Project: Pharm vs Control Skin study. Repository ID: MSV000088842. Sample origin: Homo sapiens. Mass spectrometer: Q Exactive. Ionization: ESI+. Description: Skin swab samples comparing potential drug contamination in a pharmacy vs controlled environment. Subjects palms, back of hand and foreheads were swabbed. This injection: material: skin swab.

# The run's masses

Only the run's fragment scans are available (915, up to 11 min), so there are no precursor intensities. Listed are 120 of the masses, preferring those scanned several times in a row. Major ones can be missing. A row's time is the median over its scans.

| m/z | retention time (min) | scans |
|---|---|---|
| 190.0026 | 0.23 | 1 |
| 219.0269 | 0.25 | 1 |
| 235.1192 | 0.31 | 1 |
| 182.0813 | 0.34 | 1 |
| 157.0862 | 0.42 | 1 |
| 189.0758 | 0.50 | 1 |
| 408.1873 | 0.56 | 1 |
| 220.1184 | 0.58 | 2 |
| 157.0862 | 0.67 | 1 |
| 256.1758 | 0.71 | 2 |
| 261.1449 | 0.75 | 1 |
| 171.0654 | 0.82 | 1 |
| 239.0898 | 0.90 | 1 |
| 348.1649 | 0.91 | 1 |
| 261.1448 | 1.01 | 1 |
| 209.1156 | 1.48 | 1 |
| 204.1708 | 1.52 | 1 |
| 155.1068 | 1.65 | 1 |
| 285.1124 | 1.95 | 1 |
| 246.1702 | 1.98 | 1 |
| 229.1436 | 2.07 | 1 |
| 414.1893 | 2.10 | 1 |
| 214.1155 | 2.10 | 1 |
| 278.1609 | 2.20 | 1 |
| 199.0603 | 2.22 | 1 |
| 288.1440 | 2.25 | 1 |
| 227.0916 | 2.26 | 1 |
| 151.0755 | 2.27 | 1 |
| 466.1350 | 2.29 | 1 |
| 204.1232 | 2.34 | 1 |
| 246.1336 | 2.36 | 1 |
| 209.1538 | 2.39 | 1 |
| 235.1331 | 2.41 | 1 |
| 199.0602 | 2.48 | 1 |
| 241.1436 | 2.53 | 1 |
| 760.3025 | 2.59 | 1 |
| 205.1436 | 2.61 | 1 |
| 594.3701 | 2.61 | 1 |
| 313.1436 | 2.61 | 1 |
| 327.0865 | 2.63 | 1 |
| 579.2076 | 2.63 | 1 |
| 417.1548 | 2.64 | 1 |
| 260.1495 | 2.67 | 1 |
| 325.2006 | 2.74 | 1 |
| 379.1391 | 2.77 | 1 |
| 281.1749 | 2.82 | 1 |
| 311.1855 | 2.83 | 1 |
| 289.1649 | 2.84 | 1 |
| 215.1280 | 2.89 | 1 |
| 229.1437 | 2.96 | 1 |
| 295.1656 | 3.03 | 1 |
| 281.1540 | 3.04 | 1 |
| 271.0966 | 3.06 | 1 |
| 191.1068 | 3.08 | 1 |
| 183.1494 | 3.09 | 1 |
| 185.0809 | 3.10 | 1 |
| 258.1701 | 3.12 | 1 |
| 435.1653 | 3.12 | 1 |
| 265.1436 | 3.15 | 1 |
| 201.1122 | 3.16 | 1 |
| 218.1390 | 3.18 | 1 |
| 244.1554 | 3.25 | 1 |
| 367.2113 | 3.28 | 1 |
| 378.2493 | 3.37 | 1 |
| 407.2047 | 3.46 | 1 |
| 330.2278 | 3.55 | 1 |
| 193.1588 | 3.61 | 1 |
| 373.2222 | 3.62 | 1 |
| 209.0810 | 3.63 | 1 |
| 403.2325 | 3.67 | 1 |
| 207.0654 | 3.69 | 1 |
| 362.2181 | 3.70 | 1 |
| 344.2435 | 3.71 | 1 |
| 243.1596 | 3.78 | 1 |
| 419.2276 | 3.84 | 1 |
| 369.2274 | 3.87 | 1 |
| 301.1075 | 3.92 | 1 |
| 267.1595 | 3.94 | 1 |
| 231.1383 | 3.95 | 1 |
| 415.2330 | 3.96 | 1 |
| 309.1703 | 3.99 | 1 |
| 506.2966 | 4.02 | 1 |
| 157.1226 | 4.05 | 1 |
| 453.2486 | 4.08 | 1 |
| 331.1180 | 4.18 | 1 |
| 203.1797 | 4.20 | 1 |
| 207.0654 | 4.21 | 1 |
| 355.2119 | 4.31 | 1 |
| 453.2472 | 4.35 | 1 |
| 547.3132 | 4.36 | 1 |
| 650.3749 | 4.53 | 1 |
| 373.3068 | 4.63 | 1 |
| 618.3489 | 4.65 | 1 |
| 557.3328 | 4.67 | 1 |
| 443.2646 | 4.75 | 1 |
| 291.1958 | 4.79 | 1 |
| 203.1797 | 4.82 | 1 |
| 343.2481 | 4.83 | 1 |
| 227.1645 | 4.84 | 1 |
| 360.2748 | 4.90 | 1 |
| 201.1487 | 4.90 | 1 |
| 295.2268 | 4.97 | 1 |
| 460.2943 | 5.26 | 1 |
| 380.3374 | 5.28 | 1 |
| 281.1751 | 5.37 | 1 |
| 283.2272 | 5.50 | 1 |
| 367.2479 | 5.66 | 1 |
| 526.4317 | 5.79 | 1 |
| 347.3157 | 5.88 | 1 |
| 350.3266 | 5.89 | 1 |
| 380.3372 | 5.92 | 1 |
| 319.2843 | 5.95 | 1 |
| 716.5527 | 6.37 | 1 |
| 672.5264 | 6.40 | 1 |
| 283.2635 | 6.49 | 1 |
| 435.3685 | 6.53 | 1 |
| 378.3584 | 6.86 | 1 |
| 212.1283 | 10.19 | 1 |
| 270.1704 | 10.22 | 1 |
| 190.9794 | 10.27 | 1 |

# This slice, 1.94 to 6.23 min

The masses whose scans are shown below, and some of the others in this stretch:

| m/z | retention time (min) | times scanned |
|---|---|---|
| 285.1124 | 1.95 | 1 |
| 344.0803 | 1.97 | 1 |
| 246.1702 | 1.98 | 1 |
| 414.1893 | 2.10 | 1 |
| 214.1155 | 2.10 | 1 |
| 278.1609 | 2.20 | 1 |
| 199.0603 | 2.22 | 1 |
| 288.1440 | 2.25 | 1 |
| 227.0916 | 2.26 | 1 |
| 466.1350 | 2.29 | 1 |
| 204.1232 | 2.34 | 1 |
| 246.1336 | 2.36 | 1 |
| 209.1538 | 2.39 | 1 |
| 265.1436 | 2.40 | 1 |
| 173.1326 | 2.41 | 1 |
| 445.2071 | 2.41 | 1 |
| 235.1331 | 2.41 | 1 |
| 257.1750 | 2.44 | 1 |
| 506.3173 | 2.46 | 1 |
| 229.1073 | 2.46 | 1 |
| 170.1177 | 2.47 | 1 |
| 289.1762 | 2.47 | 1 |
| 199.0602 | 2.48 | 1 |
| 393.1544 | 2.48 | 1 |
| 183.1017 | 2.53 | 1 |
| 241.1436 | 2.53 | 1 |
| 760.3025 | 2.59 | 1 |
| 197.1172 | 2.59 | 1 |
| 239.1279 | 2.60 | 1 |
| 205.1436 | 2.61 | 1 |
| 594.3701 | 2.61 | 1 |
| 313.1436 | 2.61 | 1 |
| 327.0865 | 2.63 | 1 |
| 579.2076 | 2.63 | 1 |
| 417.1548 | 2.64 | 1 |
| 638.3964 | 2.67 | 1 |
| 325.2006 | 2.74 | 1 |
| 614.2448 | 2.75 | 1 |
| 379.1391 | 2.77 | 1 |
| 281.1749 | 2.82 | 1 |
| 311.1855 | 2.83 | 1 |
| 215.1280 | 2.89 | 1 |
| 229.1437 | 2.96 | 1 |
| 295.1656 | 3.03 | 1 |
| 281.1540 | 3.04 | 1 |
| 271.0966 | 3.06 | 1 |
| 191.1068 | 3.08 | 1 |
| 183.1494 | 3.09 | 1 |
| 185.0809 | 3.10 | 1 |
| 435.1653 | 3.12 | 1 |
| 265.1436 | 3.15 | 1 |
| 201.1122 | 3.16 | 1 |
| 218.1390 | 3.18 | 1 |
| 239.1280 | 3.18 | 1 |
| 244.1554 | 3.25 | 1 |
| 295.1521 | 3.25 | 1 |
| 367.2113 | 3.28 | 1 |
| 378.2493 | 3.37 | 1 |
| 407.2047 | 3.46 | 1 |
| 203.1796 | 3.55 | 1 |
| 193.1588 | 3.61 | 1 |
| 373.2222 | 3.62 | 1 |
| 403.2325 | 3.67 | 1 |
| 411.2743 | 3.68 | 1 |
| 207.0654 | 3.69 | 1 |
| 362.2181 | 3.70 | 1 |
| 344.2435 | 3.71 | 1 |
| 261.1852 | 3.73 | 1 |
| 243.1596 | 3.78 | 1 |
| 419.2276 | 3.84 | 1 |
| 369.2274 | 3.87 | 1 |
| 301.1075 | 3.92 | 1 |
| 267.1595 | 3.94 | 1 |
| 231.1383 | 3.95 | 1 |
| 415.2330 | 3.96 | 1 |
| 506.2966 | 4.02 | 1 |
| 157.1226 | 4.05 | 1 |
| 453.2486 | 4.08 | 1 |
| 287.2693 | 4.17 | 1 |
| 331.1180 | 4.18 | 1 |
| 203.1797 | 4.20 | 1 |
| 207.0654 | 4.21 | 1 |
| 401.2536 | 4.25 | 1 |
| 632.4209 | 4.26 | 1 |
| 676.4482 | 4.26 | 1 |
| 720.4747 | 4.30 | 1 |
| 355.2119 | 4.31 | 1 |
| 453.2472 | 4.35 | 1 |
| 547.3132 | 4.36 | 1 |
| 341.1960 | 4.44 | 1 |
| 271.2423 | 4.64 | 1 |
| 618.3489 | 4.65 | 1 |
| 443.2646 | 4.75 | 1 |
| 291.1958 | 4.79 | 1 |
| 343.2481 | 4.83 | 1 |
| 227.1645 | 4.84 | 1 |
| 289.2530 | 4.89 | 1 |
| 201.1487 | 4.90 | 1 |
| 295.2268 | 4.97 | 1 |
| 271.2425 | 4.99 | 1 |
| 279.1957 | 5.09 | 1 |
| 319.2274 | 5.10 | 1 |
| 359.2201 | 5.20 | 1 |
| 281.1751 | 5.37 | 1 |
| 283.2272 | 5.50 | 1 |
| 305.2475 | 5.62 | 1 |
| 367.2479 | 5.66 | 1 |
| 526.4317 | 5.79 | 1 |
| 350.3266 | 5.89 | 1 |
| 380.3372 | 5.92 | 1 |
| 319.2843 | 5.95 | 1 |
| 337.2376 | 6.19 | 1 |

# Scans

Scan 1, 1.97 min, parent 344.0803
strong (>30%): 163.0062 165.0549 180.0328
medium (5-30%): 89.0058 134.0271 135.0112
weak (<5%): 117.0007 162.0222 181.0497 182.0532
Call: C14H18NO7S+ fits the precursor's mass; [M+H]+ of C14H17NO7S. Structure not assigned.
Annotated peaks: 89.0058 C3H5OS+; 134.0271 C4H8NO2S+; 135.0112 C4H7O3S+; 162.0222 C5H8NO3S+ loss of C9H10O4; 163.0062 C5H7O4S+ loss of C9H11NO3; 165.0549 C9H9O3+ loss of C5H9NO4S; 180.0328 C5H10NO4S+ loss of C9H8O3

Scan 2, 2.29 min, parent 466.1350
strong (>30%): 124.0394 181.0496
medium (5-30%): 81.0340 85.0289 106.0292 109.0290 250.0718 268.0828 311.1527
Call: C21H24NO11+; most likely C21H23NO11 as [M+H]+. No structure assigned. Estimated probability 1.00. Likely class: Tannins.
Annotated peaks: 81.0340 C5H5O+; 85.0289 C4H5O2+; 106.0292 C6H4NO+; 109.0290 C6H5O2+; 124.0394 C6H6NO2+; 181.0496 C9H9O4+; 250.0718 C12H12NO5+; 268.0828 C12H14NO6+ loss of C9H10O5

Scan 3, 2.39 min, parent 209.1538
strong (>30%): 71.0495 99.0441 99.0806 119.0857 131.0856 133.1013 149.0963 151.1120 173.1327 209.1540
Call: C13H21O2+; most likely C13H20O2 as [M+H]+. No structure assigned. Estimated probability 0.78.
Annotated peaks: 71.0495 C4H7O+ loss of C9H14O; 99.0441 C5H7O2+ loss of C8H14; 99.0806 C6H11O+ loss of C7H10O; 119.0857 C9H11+ loss of C4H10O2; 131.0856 C10H11+; 133.1013 C10H13+ loss of C3H8O2; 149.0963 C10H13O+ loss of C3H8O; 151.1120 C10H15O+ loss of C3H6O; 173.1327 C13H17+ loss of 2 H2O; 209.1540 precursor
Ranked candidates for C13H20O2 [M+H]+: CC(=O)C=CC12OC1(C)CCCC2(C)C 22%; 3,5,5-trimethyl-4-(3-oxobutyl)cyclohex-2-en-1-one, CC(=O)CCC1C(C)=CC(=O)CC1(C)C 9%; other 69%

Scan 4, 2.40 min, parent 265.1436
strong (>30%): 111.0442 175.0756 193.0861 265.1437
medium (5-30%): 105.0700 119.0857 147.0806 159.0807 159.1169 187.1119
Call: Ion formula C15H21O4+; adduct and structure open. Estimated probability 1.00.
Annotated peaks: 105.0700 C8H9+ loss of C7H12O4; 111.0442 C6H7O2+ loss of C9H14O2; 119.0857 C9H11+ loss of C6H10O4; 147.0806 C10H11O+ loss of C5H10O3; 159.0807 C11H11O+ loss of C4H10O3; 159.1169 C12H15+ loss of C3H6O4; 175.0756 C11H11O2+ loss of C4H10O2; 187.1119 C13H15O+ loss of C2H6O3; 193.0861 C11H13O3+ loss of C4H8O; 265.1437 precursor

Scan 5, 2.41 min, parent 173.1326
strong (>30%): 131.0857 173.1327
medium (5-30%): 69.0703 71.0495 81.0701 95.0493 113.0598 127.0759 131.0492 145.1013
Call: Appears at about the same time as scan 3, and together they fit one molecule, C13H20O2, as [M+H]+ there and [M+H-2H2O]+ here. That would make the ion C13H17+.
Annotated peaks: 69.0703 C5H9+ loss of C8H8; 81.0701 C6H9+ loss of C7H8; 131.0857 C10H11+ loss of C3H6; 145.1013 C11H13+ loss of C2H4; 173.1327 precursor

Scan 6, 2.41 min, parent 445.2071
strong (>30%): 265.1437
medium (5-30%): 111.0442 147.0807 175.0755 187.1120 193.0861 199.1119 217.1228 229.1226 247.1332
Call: C21H32O10, [M+H]+, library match (level 2). SMILES CC(C=CC1(O)C2(C)COC1(C)CC(OC1OC(CO)C(O)C(O)C1O)C2)=CC(=O)O A positional isomer or stereoisomer could give the same spectrum. Belongs to Lipids and lipid-like molecules > Prenol lipids.
Annotated peaks: 111.0442 C6H7O2+; 147.0807 C10H11O+; 175.0755 C11H11O2+; 187.1120 C13H15O+; 193.0861 C11H13O3+; 199.1119 C14H15O+; 217.1228 C14H17O2+; 229.1226 C15H17O2+; 247.1332 C15H19O3+ loss of C6H14O7; 265.1437 C15H21O4+ loss of C6H12O6

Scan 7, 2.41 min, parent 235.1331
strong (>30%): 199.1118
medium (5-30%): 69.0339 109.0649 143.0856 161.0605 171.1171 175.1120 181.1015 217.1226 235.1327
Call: C14H19O3+; most likely C14H18O3 as [M+H]+. No structure assigned. Estimated probability 0.91.
Annotated peaks: 69.0339 C4H5O+ loss of C10H14O2; 109.0649 C7H9O+ loss of C7H10O2; 143.0856 C11H11+ loss of C3H8O3; 161.0605 C10H9O2+ loss of C4H10O; 171.1171 C13H15+ loss of CH2O2 + H2O; 175.1120 C12H15O+ loss of C2H4O2; 181.1015 C14H13+ loss of 3 H2O; 199.1118 C14H15O+ loss of 2 H2O; 217.1226 C14H17O2+ loss of H2O; 235.1327 precursor

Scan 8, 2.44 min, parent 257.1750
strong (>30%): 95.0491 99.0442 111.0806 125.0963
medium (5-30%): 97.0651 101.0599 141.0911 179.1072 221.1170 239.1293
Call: Best ion formula, uncertain: C14H25O4+. Estimated probability 0.86.
Annotated peaks: 95.0491 C6H7O+ loss of C8H18O3; 97.0651 C6H9O+ loss of C8H16O3; 99.0442 C5H7O2+ loss of C9H18O2; 101.0599 C5H9O2+ loss of C9H16O2; 111.0806 C7H11O+ loss of C7H14O3; 125.0963 C8H13O+ loss of C6H12O3; 141.0911 C8H13O2+ loss of C6H12O2; 179.1072 C11H15O2+

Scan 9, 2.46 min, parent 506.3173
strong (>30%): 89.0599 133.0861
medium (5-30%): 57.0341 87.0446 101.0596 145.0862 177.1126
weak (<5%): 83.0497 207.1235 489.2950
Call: Level 3: related to the [M+NH4]+ ion of undecaethylene glycol, OCCOCCOCCOCCOCCOCCOCCOCCOCCOCCOCCO, with -CH2 (-14.0157 Da). That gives C21H44O12 ([M+NH4]+). Likely change: one CH2 fewer (demethylated form or lower homolog). The link is tentative.
Annotated peaks: 87.0446 C4H7O2+; 89.0599 C4H9O2+; 133.0861 C6H13O3+; 177.1126 C8H17O4+; 207.1235 C9H19O5+

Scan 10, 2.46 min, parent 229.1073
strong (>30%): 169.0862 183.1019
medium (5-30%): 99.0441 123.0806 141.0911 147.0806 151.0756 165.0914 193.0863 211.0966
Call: C11H17O5+; most likely C11H16O5 as [M+H]+. No structure assigned. Estimated probability 0.91.
Annotated peaks: 99.0441 C5H7O2+ loss of C6H10O3; 141.0911 C8H13O2+ loss of C3H4O3; 147.0806 C10H11O+; 151.0756 C9H11O2+ loss of C2H6O3; 165.0914 C10H13O2+ loss of CH2O2 + H2O; 169.0862 C9H13O3+ loss of C2H4O2; 183.1019 C10H15O3+ loss of CH2O2; 193.0863 C11H13O3+ loss of 2 H2O; 211.0966 C11H15O4+ loss of H2O

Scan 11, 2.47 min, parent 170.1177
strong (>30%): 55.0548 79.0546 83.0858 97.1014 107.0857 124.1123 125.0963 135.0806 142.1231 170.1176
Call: Ion formula C9H16NO2+; adduct and structure open. Estimated probability 1.00.
Annotated peaks: 55.0548 C4H7+ loss of C5H9NO2; 79.0546 C6H7+ loss of C3H9NO2; 83.0858 C6H11+ loss of C3H5NO2; 97.1014 C7H13+ loss of C2H3NO2; 107.0857 C8H11+ loss of CH5NO2; 124.1123 C8H14N+ loss of CH2O2; 125.0963 C8H13O+ loss of CH3NO; 135.0806 C9H11O+ loss of H2O + NH3; 142.1231 C8H16NO+ loss of CO; 170.1176 precursor
Ranked candidates for C9H17NO3 [M+H-H2O]+: 9-amino-9-oxononanoic acid, NC(=O)CCCCCCCC(=O)O 10%; other 90%

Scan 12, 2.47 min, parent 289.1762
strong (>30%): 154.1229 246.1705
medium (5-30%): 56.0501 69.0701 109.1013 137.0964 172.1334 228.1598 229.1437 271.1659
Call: C13H25N2O5+; most likely C13H24N2O5 as [M+H]+. No structure assigned. Estimated probability 0.92.
Annotated peaks: 56.0501 C3H6N+; 69.0701 C5H9+; 109.1013 C8H13+ loss of C5H12N2O5; 137.0964 C9H13O+ loss of C4H12N2O4; 154.1229 C9H16NO+ loss of C4H9NO4; 172.1334 C9H18NO2+ loss of C4H7NO3; 228.1598 C12H22NO3+ loss of CH3NO2; 229.1437 C12H21O4+ loss of CH4N2O; 246.1705 C12H24NO4+ loss of HNCO; 271.1659 C13H23N2O4+ loss of H2O

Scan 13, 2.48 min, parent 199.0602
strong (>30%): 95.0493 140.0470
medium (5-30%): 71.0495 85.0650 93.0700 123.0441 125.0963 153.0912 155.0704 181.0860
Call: C9H11O5+; most likely C9H10O5 as [M+H]+. No structure assigned. Estimated probability 0.98. Likely class: Benzene and substituted derivatives.
Annotated peaks: 71.0495 C4H7O+ loss of C5H4O4; 85.0650 C5H9O+ loss of C4H2O4; 93.0700 C7H9+ loss of C2H2O5; 95.0493 C6H7O+ loss of C3H4O4; 123.0441 C7H7O2+ loss of C2H4O3; 140.0470 C7H8O3+•; 155.0704 C8H11O3+ loss of CO2

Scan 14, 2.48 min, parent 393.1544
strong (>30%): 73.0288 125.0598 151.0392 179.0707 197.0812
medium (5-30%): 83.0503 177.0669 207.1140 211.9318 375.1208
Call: Ion formula C20H25O8+; adduct and structure open. Estimated probability 1.00. Likely class: Organooxygen compounds.
Annotated peaks: 73.0288 C3H5O2+; 125.0598 C7H9O2+; 151.0392 C8H7O3+; 179.0707 C10H11O3+; 197.0812 C10H13O4+ loss of C10H12O4

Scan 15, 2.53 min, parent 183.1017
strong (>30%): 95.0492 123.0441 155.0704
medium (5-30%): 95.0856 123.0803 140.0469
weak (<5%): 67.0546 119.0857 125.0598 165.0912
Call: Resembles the [M+H]+ spectrum of Hydroxytyrosol (OCCc1ccc(O)c(O)c1, m/z 155.0703); the precursor differs by +C2H4. Ion C10H15O3+, neutral C10H14O3. The link is tentative.
Annotated peaks: 67.0546 C5H7+ loss of C5H8O3; 95.0492 C6H7O+ loss of C4H8O2; 95.0856 C7H11+ loss of C3H4O3; 123.0441 C7H7O2+ loss of C3H8O; 140.0469 C7H8O3+•; 155.0704 C8H11O3+ loss of C2H4

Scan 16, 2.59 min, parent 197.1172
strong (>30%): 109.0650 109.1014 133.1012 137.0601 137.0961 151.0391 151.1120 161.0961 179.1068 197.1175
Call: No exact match. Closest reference: 5-(6-Methyl-6-hydroxyheptyl)furan-2(5H)-one, CC(C)(O)CCCCCC1C=CC(=O)O1 ([M+H-H2O]+ 195.1380), shifted by +1.9793 (+O -CH2). That gives C11H17O3+. The link is tentative.
Annotated peaks: 109.0650 C7H9O+ loss of C4H8O2; 109.1014 C8H13+ loss of C3H4O3; 133.1012 C10H13+ loss of CH2O2 + H2O; 137.0601 C8H9O2+ loss of C3H8O; 137.0961 C9H13O+ loss of C2H4O2; 151.1120 C10H15O+ loss of CH2O2; 161.0961 C11H13O+ loss of 2 H2O; 179.1068 C11H15O2+ loss of H2O; 197.1175 precursor

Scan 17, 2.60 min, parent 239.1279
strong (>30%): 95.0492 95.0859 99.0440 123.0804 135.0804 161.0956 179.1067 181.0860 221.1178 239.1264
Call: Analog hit: artemisinin | CC1CCC2C(C)C(=O)OC3OC4(C)CCC1C32OO4 | [M+H-H2O]+ | delta -26.0157 | -C2H2. Ion formula C13H19O4+. The formula is firmer than the structure.
Annotated peaks: 95.0492 C6H7O+ loss of C7H12O3; 95.0859 C7H11+ loss of C6H8O4; 99.0440 C5H7O2+ loss of C8H12O2; 135.0804 C9H11O+ loss of C4H8O3; 161.0956 C11H13O+ loss of C2H6O3; 179.1067 C11H15O2+ loss of C2H4O2; 181.0860 C10H13O3+ loss of C3H6O; 221.1178 C13H17O3+ loss of H2O; 239.1264 precursor

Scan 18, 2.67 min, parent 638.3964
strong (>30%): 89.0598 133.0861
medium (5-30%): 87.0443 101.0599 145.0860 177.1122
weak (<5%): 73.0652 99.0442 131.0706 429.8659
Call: C27H60NO15+; most likely C27H56O15 as [M+NH4]+. No structure assigned. Estimated probability 0.96. Likely class: Glycerolipids.
Annotated peaks: 87.0443 C4H7O2+; 89.0598 C4H9O2+; 101.0599 C5H9O2+; 133.0861 C6H13O3+; 145.0860 C7H13O3+; 177.1122 C8H17O4+
Ranked candidates for C27H56O15 [M+NH4]+: OCCOCCOCCOCCOCCOCCOCCOCCOCCOCCOCCOCOCCOCCO 11%; OCCOCCOCCOCCOCCOCCOCC(O)COCCOCCOCCOCCOCCOCCO (in silico) 10%; other 79%

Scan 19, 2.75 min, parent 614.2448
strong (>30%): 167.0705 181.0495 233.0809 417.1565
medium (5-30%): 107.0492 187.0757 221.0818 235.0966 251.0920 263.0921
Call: Ion formula C28H40NO14+; adduct and structure open. Estimated probability 1.00. Likely class: Lignan glycosides.
Annotated peaks: 107.0492 C7H7O+; 167.0705 C9H11O3+; 181.0495 C9H9O4+; 187.0757 C12H11O2+; 221.0818 C12H13O4+; 233.0809 C13H13O4+; 235.0966 C13H15O4+; 251.0920 C13H15O5+; 263.0921 C14H15O5+; 417.1565 C25H23NO5+•

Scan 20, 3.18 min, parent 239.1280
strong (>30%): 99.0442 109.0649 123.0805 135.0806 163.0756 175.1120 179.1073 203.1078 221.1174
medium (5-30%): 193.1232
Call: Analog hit: artemisinin | CC1CCC2C(C)C(=O)OC3OC4(C)CCC1C32OO4 | [M+H-H2O]+ | delta -26.0157 | -C2H2. Ion formula C13H19O4+. Treat the relationship as a lead only.
Annotated peaks: 99.0442 C5H7O2+ loss of C8H12O2; 109.0649 C7H9O+ loss of C6H10O3; 135.0806 C9H11O+ loss of C4H8O3; 163.0756 C10H11O2+ loss of C3H8O2; 175.1120 C12H15O+ loss of CH2O2 + H2O; 179.1073 C11H15O2+ loss of C2H4O2; 193.1232 C12H17O2+ loss of CH2O2; 203.1078 C13H15O2+ loss of 2 H2O; 221.1174 C13H17O3+ loss of H2O

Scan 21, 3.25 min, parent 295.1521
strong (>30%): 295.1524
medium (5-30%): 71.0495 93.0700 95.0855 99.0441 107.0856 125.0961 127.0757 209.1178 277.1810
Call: Ion formula C14H24NaO5+; adduct and structure open. This ion alone may not settle the call. Estimated probability 0.95.
Annotated peaks: 71.0495 C4H7O+; 93.0700 C7H9+; 95.0855 C7H11+; 99.0441 C5H7O2+ loss of C9H17NaO3; 107.0856 C8H11+ loss of C6H13NaO5; 125.0961 C8H13O+ loss of C6H11NaO4; 127.0757 C7H11O2+ loss of C7H13NaO3; 209.1178 C12H17O3+; 295.1524 precursor

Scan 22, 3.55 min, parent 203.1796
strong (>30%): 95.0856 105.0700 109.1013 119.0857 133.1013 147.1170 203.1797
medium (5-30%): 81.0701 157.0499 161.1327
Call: Ion formula C15H23+; adduct and structure open. Estimated probability 1.00.
Annotated peaks: 81.0701 C6H9+ loss of C9H14; 95.0856 C7H11+ loss of C8H12; 105.0700 C8H9+ loss of C7H14; 109.1013 C8H13+ loss of C7H10; 119.0857 C9H11+ loss of C6H12; 133.1013 C10H13+ loss of C5H10; 147.1170 C11H15+ loss of C4H8; 161.1327 C12H17+ loss of C3H6; 203.1797 precursor

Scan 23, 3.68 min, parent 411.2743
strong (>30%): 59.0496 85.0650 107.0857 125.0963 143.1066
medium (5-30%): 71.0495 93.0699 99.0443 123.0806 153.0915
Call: Ion formula C23H39O6+; adduct and structure open. Estimated probability 1.00.
Annotated peaks: 59.0496 C3H7O+; 71.0495 C4H7O+; 85.0650 C5H9O+; 93.0699 C7H9+; 99.0443 C5H7O2+; 107.0857 C8H11+; 125.0963 C8H13O+; 143.1066 C8H15O2+; 153.0915 C9H13O2+

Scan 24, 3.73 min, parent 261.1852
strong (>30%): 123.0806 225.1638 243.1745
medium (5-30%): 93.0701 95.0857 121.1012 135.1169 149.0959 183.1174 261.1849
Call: Ion formula C17H25O2+; adduct and structure open. Estimated probability 0.99.
Annotated peaks: 93.0701 C7H9+ loss of C10H16O2; 95.0857 C7H11+ loss of C10H14O2; 121.1012 C9H13+ loss of C8H12O2; 135.1169 C10H15+ loss of C7H10O2; 149.0959 C10H13O+ loss of C7H12O; 183.1174 C14H15+; 225.1638 C17H21+ loss of 2 H2O; 243.1745 C17H23O+ loss of H2O; 261.1849 precursor

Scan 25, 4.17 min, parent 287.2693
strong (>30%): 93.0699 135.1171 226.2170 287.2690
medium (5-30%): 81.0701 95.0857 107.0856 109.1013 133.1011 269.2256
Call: C16H35N2O2+; most likely C16H34N2O2 as [M+H]+. No structure assigned. This scan alone may not settle the call. Estimated probability 0.90.
Annotated peaks: 81.0701 C6H9+; 93.0699 C7H9+; 95.0857 C7H11+; 107.0856 C8H11+; 109.1013 C8H13+; 133.1011 C10H13+; 135.1171 C10H15+; 226.2170 C14H28NO+ loss of C2H7NO; 287.2690 precursor
Ranked candidates for C16H34N2O2 [M+H]+: N-[2-(2-hydroxyethylamino)ethyl]dodecanamide, CCCCCCCCCCCC(=O)NCCNCCO 42%; other 58%

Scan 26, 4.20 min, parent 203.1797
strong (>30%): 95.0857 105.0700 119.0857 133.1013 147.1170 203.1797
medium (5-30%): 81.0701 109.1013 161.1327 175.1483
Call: Ion formula C15H23+; adduct and structure open. Estimated probability 1.00.
Annotated peaks: 81.0701 C6H9+ loss of C9H14; 95.0857 C7H11+ loss of C8H12; 105.0700 C8H9+ loss of C7H14; 109.1013 C8H13+ loss of C7H10; 119.0857 C9H11+ loss of C6H12; 133.1013 C10H13+ loss of C5H10; 147.1170 C11H15+ loss of C4H8; 161.1327 C12H17+ loss of C3H6; 175.1483 C13H19+ loss of C2H4; 203.1797 precursor

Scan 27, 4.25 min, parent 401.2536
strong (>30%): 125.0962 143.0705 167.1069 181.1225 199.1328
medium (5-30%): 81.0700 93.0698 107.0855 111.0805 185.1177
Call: C21H37O7+; most likely C21H36O7 as [M+H]+. No structure assigned. Estimated probability 0.99. Likely class: Carboxylic acids and derivatives.
Annotated peaks: 81.0700 C6H9+; 93.0698 C7H9+; 107.0855 C8H11+; 111.0805 C7H11O+; 125.0962 C8H13O+; 143.0705 C7H11O3+; 167.1069 C10H15O2+; 181.1225 C11H17O2+; 185.1177 C10H17O3+; 199.1328 C11H19O3+
Ranked candidates for C21H36O7 [M+H]+: Bonactin, CCC(O)CC1CCC(C(C)C(=O)OC(C)CC2CCC(C(C)C(=O)O)O2)O1 46%; Feigrisolide C, CCC(O)CC1CCC(O)C(C)C(=O)OC(C)CC2CCC(O2)C(C)C(=O)O1 16%; homononactyl nonactate, CCC(CC1CCC(C(C)C(=O)O)O1)OC(=O)C(C)C1CCC(CC(C)O)O1 11%; other 27%

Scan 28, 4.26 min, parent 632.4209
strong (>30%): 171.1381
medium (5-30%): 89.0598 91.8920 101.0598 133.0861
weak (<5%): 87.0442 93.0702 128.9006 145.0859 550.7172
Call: C29H62NO13+; most likely C29H58O13 as [M+NH4]+. No structure assigned. Estimated probability 0.98. Likely class: Glycerolipids.
Annotated peaks: 89.0598 C4H9O2+; 101.0598 C5H9O2+; 133.0861 C6H13O3+; 145.0859 C7H13O3+; 171.1381 C10H19O2+
Ranked candidates for C29H58O13 [M+NH4]+: CCCCCCCC(=O)OCCOCCOCCOCCOCCOCC(O)COCCOCCOCCOCCO (in silico) 9%; CCCCCCCC(=O)OCCOCCOCCOCCOCCOCCOCCOCCOCCOCC(O)CO (in silico) 6%; other 85%

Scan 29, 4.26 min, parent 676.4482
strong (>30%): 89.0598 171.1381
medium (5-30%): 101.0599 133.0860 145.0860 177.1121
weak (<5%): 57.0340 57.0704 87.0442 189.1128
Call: C31H66NO14+; most likely C31H62O14 as [M+NH4]+. No structure assigned. Estimated probability 0.98. Likely class: Glycerolipids.
Annotated peaks: 87.0442 C4H7O2+; 89.0598 C4H9O2+; 101.0599 C5H9O2+; 133.0860 C6H13O3+; 145.0860 C7H13O3+; 171.1381 C10H19O2+; 177.1121 C8H17O4+
Ranked candidates for C31H62O14 [M+NH4]+: CCCCCCCC(=O)OCCOCCOCCOCCOCCOCCOCC(O)COCCOCCOCCOCCO (in silico) 11%; CCCCCCCC(=O)OCCOCCOCCOCCOCCOCCOCCOCCOCCOCCOCC(O)CO (in silico) 4%; CCCCCCCC(=O)OCCOCCOCCOCCOCCOCCOCCOCC(O)COCCOCCOCCO (in silico) 3%; other 82%

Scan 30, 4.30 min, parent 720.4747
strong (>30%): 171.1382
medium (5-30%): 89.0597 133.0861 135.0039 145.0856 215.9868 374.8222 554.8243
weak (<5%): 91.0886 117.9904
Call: C33H70NO15+; most likely C33H66O15 as [M+NH4]+. No structure assigned. Estimated probability 0.96.
Annotated peaks: 89.0597 C4H9O2+; 133.0861 C6H13O3+; 145.0856 C7H13O3+; 171.1382 C10H19O2+
Ranked candidates for C33H66O15 [M+NH4]+: CCCCCCCC(=O)OCCOCCOCCOCCOCCOCCOCCOCC(O)COCCOCCOCCOCCO (in silico) 7%; CCCCCCCC(=O)OCCOCC(O)COCCOCCOCCOCCOCCOCCOCCOCCOCCOCCO (in silico) 5%; CCCCCCCC(=O)OCCOCCOCCOCCOCCOCCOCCOCCOCCOCCOCCOCC(O)CO (in silico) 3%; other 85%

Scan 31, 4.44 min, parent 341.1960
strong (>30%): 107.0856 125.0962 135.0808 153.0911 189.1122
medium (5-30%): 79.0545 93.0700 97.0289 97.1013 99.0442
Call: Ion formula C18H29O6+; adduct and structure open. Estimated probability 0.94.
Annotated peaks: 79.0545 C6H7+; 93.0700 C7H9+; 97.0289 C5H5O2+; 97.1013 C7H13+; 99.0442 C5H7O2+; 107.0856 C8H11+; 125.0962 C8H13O+; 135.0808 C9H11O+; 153.0911 C9H13O2+ loss of C9H16O4; 189.1122 C9H17O4+ loss of C9H12O2

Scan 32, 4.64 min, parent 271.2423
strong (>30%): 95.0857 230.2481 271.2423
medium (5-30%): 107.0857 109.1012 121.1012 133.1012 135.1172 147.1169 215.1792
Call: Ion formula C20H31+; adduct and structure open. Estimated probability 1.00.
Annotated peaks: 95.0857 C7H11+ loss of C13H20; 107.0857 C8H11+ loss of C12H20; 109.1012 C8H13+ loss of C12H18; 121.1012 C9H13+ loss of C11H18; 133.1012 C10H13+ loss of C10H18; 135.1172 C10H15+ loss of C10H16; 147.1169 C11H15+ loss of C9H16; 215.1792 C16H23+ loss of C4H8; 271.2423 precursor

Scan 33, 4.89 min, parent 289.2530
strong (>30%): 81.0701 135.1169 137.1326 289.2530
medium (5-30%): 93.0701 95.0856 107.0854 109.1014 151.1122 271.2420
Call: Ion formula C20H33O+; adduct and structure open. Estimated probability 1.00.
Annotated peaks: 81.0701 C6H9+; 93.0701 C7H9+ loss of C13H24O; 95.0856 C7H11+ loss of C13H22O; 107.0854 C8H11+ loss of C12H22O; 109.1014 C8H13+ loss of C12H20O; 135.1169 C10H15+ loss of C10H18O; 137.1326 C10H17+ loss of C10H16O; 151.1122 C10H15O+ loss of C10H18; 271.2420 C20H31+ loss of H2O; 289.2530 precursor

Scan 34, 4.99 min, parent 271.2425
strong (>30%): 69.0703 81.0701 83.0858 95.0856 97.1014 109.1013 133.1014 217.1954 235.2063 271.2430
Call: Ion formula C20H31+; adduct and structure open. Estimated probability 1.00.
Annotated peaks: 69.0703 C5H9+; 81.0701 C6H9+ loss of C14H22; 83.0858 C6H11+ loss of C14H20; 95.0856 C7H11+ loss of C13H20; 97.1014 C7H13+ loss of C13H18; 109.1013 C8H13+ loss of C12H18; 133.1014 C10H13+ loss of C10H18; 217.1954 C16H25+ loss of C4H6; 271.2430 precursor

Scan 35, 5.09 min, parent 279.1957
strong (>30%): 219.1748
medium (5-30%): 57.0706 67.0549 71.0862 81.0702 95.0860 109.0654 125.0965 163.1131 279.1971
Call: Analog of Sclareolide (CC1(C)CCCC2(C)C1CCC1(C)OC(=O)CC12); mass difference +27.9949, +CO. Ion C17H27O3+, neutral C17H26O3. Treat the relationship as a lead only.
Annotated peaks: 57.0706 C4H9+; 67.0549 C5H7+; 81.0702 C6H9+ loss of C11H18O3; 95.0860 C7H11+ loss of C10H16O3; 109.0654 C7H9O+ loss of C10H18O2; 125.0965 C8H13O+ loss of C9H14O2; 219.1748 C15H23O+ loss of C2H4O2; 279.1971 precursor

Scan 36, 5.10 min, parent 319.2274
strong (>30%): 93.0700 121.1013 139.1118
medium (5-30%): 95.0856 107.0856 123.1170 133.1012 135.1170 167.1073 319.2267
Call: Ion formula C20H31O3+; adduct and structure open. Estimated probability 0.97.
Annotated peaks: 93.0700 C7H9+; 95.0856 C7H11+; 107.0856 C8H11+; 121.1013 C9H13+ loss of C11H18O3; 123.1170 C9H15+ loss of C11H16O3; 133.1012 C10H13+ loss of C10H18O3; 135.1170 C10H15+ loss of C10H16O3; 139.1118 C9H15O+ loss of C11H16O2; 167.1073 C10H15O2+ loss of C10H16O; 319.2267 precursor

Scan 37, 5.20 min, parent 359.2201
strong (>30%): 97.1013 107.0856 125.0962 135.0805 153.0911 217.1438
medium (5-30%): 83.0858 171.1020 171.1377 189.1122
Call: Best ion formula, uncertain: C20H32NaO4+. This ion alone may not settle the call. Estimated probability 0.69.
Annotated peaks: 83.0858 C6H11+; 97.1013 C7H13+; 107.0856 C8H11+; 125.0962 C8H13O+; 135.0805 C9H11O+; 153.0911 C9H13O2+; 171.1020 C9H15O3+ loss of C11H17NaO; 171.1377 C10H19O2+ loss of C10H13NaO2; 189.1122 C9H17O4+ loss of C11H15Na; 217.1438 C11H21O4+ loss of C9H11Na

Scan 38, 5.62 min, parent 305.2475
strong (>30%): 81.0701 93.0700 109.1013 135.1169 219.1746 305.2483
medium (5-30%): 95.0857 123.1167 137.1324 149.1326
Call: Ion formula C20H33O2+; adduct and structure open. Estimated probability 1.00.
Annotated peaks: 81.0701 C6H9+; 93.0700 C7H9+; 95.0857 C7H11+; 109.1013 C8H13+ loss of C12H20O2; 123.1167 C9H15+ loss of C11H18O2; 135.1169 C10H15+ loss of C10H18O2; 137.1324 C10H17+ loss of C10H16O2; 149.1326 C11H17+ loss of C9H16O2; 219.1746 C15H23O+ loss of C5H10O; 305.2483 precursor

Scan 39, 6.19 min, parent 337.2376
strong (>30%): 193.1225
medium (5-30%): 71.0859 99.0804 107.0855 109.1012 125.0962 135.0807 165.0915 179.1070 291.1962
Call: Ion formula C20H33O4+; adduct and structure open. Estimated probability 0.99. Likely class: Fatty Acyls.
Annotated peaks: 71.0859 C5H11+; 99.0804 C6H11O+; 107.0855 C8H11+; 109.1012 C8H13+; 125.0962 C8H13O+; 135.0807 C9H11O+; 165.0915 C10H13O2+ loss of C10H20O2; 179.1070 C11H15O2+ loss of C9H18O2; 193.1225 C12H17O2+ loss of C8H16O2; 291.1962 C18H27O3+ loss of C2H6O

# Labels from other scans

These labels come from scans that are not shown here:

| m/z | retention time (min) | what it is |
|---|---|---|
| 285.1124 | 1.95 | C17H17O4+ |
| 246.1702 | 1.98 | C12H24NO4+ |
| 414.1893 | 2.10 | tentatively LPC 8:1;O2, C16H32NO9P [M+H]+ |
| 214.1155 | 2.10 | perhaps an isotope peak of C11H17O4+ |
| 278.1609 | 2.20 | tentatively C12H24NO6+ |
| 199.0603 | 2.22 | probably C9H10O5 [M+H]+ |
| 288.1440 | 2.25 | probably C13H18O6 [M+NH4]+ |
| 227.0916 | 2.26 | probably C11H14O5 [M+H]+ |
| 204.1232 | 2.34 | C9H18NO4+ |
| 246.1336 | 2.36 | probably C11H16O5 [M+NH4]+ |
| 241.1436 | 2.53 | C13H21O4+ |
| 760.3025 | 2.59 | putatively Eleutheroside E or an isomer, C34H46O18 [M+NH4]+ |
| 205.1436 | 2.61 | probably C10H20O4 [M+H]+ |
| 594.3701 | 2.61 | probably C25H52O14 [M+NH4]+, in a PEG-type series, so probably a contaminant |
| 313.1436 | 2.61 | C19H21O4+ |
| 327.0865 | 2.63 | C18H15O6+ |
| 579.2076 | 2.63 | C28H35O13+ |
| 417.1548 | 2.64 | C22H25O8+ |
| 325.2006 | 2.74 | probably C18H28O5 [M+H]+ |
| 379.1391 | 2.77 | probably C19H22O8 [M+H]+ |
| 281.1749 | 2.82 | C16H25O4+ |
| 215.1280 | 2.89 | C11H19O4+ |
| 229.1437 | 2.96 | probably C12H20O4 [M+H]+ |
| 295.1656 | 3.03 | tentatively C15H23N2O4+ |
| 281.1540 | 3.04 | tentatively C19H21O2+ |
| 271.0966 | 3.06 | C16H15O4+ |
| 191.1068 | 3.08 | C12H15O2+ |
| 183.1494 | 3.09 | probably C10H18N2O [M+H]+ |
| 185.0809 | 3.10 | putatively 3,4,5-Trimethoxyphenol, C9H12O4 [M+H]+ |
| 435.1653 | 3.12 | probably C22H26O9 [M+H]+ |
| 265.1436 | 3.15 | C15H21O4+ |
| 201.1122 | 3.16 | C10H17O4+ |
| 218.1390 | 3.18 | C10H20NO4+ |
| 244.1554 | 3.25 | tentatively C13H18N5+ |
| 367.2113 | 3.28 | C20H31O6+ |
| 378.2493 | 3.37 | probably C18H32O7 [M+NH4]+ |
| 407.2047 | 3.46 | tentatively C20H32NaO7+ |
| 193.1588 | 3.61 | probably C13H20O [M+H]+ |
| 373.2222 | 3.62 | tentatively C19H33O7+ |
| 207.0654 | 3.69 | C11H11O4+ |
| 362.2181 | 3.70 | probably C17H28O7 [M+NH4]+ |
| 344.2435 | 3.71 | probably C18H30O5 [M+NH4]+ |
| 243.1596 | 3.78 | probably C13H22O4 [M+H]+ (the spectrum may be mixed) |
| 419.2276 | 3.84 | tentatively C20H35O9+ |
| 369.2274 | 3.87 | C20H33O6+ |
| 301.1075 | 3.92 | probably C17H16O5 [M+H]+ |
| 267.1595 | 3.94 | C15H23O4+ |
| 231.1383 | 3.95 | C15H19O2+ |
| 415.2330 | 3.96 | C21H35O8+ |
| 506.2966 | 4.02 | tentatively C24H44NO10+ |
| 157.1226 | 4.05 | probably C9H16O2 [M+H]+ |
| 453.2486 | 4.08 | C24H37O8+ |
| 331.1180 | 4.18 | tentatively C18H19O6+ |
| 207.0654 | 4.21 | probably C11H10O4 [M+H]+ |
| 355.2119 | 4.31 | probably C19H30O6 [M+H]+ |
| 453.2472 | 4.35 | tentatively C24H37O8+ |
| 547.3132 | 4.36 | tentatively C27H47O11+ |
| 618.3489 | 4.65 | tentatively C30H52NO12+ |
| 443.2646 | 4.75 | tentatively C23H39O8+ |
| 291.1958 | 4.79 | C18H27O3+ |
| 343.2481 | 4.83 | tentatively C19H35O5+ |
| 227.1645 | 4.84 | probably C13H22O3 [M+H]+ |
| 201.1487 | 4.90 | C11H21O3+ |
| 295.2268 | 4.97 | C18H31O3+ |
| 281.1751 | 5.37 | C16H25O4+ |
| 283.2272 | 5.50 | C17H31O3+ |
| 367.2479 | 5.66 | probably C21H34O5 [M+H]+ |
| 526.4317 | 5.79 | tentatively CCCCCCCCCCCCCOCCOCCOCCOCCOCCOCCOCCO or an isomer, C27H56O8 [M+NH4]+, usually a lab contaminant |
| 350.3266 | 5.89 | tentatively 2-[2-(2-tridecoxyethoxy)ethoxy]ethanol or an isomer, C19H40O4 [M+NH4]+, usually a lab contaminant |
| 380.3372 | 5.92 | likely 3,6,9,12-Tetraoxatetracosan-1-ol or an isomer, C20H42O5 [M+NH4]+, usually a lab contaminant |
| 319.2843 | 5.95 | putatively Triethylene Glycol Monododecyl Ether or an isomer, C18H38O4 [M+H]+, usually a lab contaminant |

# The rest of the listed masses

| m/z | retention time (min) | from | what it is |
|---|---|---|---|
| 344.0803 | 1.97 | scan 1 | probably C14H17NO7S [M+H]+ |
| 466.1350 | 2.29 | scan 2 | probably C21H23NO11 [M+H]+ |
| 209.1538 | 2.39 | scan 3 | probably C13H20O2 [M+H]+ |
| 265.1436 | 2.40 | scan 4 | C15H21O4+ |
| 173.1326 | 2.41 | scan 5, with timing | probably [M+H-2H2O]+ of the molecule that gives 209.1538 (C13H20O2) |
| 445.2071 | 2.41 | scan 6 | putatively CC(C=CC1(O)C2(C)COC1(C)CC(OC1OC(CO)C(O)C(O)C1O)C2)=CC(=O)O or an isomer, C21H32O10 [M+H]+ |
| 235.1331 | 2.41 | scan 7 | probably C14H18O3 [M+H]+ |
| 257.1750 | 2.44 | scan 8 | tentatively C14H25O4+ |
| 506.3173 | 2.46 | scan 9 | probably C21H44O12 [M+NH4]+, in a PEG-type series, so probably a contaminant |
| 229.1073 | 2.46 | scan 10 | probably C11H16O5 [M+H]+ |
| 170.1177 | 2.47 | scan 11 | C9H16NO2+ |
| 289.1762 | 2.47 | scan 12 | probably C13H24N2O5 [M+H]+ |
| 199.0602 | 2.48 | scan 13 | probably C9H10O5 [M+H]+ |
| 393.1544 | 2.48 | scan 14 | C20H25O8+ |
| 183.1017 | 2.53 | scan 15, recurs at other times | probably C10H14O3 [M+H]+ (perhaps background, or a peak's tail) |
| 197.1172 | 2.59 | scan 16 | C11H17O3+ |
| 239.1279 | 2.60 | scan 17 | C13H19O4+ |
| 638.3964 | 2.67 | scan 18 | probably C27H56O15 [M+NH4]+, in a PEG-type series, so probably a contaminant |
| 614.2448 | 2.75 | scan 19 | C28H40NO14+ |
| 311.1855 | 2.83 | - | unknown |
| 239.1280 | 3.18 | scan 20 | C13H19O4+ |
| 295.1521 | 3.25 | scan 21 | probably C14H24NaO5+ |
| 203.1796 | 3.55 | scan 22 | C15H23+ |
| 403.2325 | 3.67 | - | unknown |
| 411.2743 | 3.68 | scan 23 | C23H39O6+ |
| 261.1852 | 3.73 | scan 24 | C17H25O2+ |
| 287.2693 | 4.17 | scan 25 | probably C16H34N2O2 [M+H]+ |
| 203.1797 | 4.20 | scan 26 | C15H23+ |
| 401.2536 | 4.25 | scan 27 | probably C21H36O7 [M+H]+ |
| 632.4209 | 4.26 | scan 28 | probably C29H58O13 [M+NH4]+, in a PEG-type series, so probably a contaminant |
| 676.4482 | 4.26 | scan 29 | probably C31H62O14 [M+NH4]+, in a PEG-type series, so probably a contaminant |
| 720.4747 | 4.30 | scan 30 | probably C33H66O15 [M+NH4]+, in a PEG-type series, so probably a contaminant |
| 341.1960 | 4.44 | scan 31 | C18H29O6+ |
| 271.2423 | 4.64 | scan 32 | C20H31+ |
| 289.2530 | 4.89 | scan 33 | C20H33O+ |
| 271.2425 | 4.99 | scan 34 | C20H31+ |
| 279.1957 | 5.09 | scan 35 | C17H27O3+ |
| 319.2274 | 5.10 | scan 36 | C20H31O3+ |
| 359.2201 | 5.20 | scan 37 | tentatively C20H32NaO4+ |
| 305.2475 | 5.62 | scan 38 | C20H33O2+ |
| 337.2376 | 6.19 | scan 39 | C20H33O4+ |

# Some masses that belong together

- At 2.39 min, 2 masses probably come from one molecule, C13H20O2: 209.1538 [M+H]+ and 173.1326 [M+H-2H2O]+.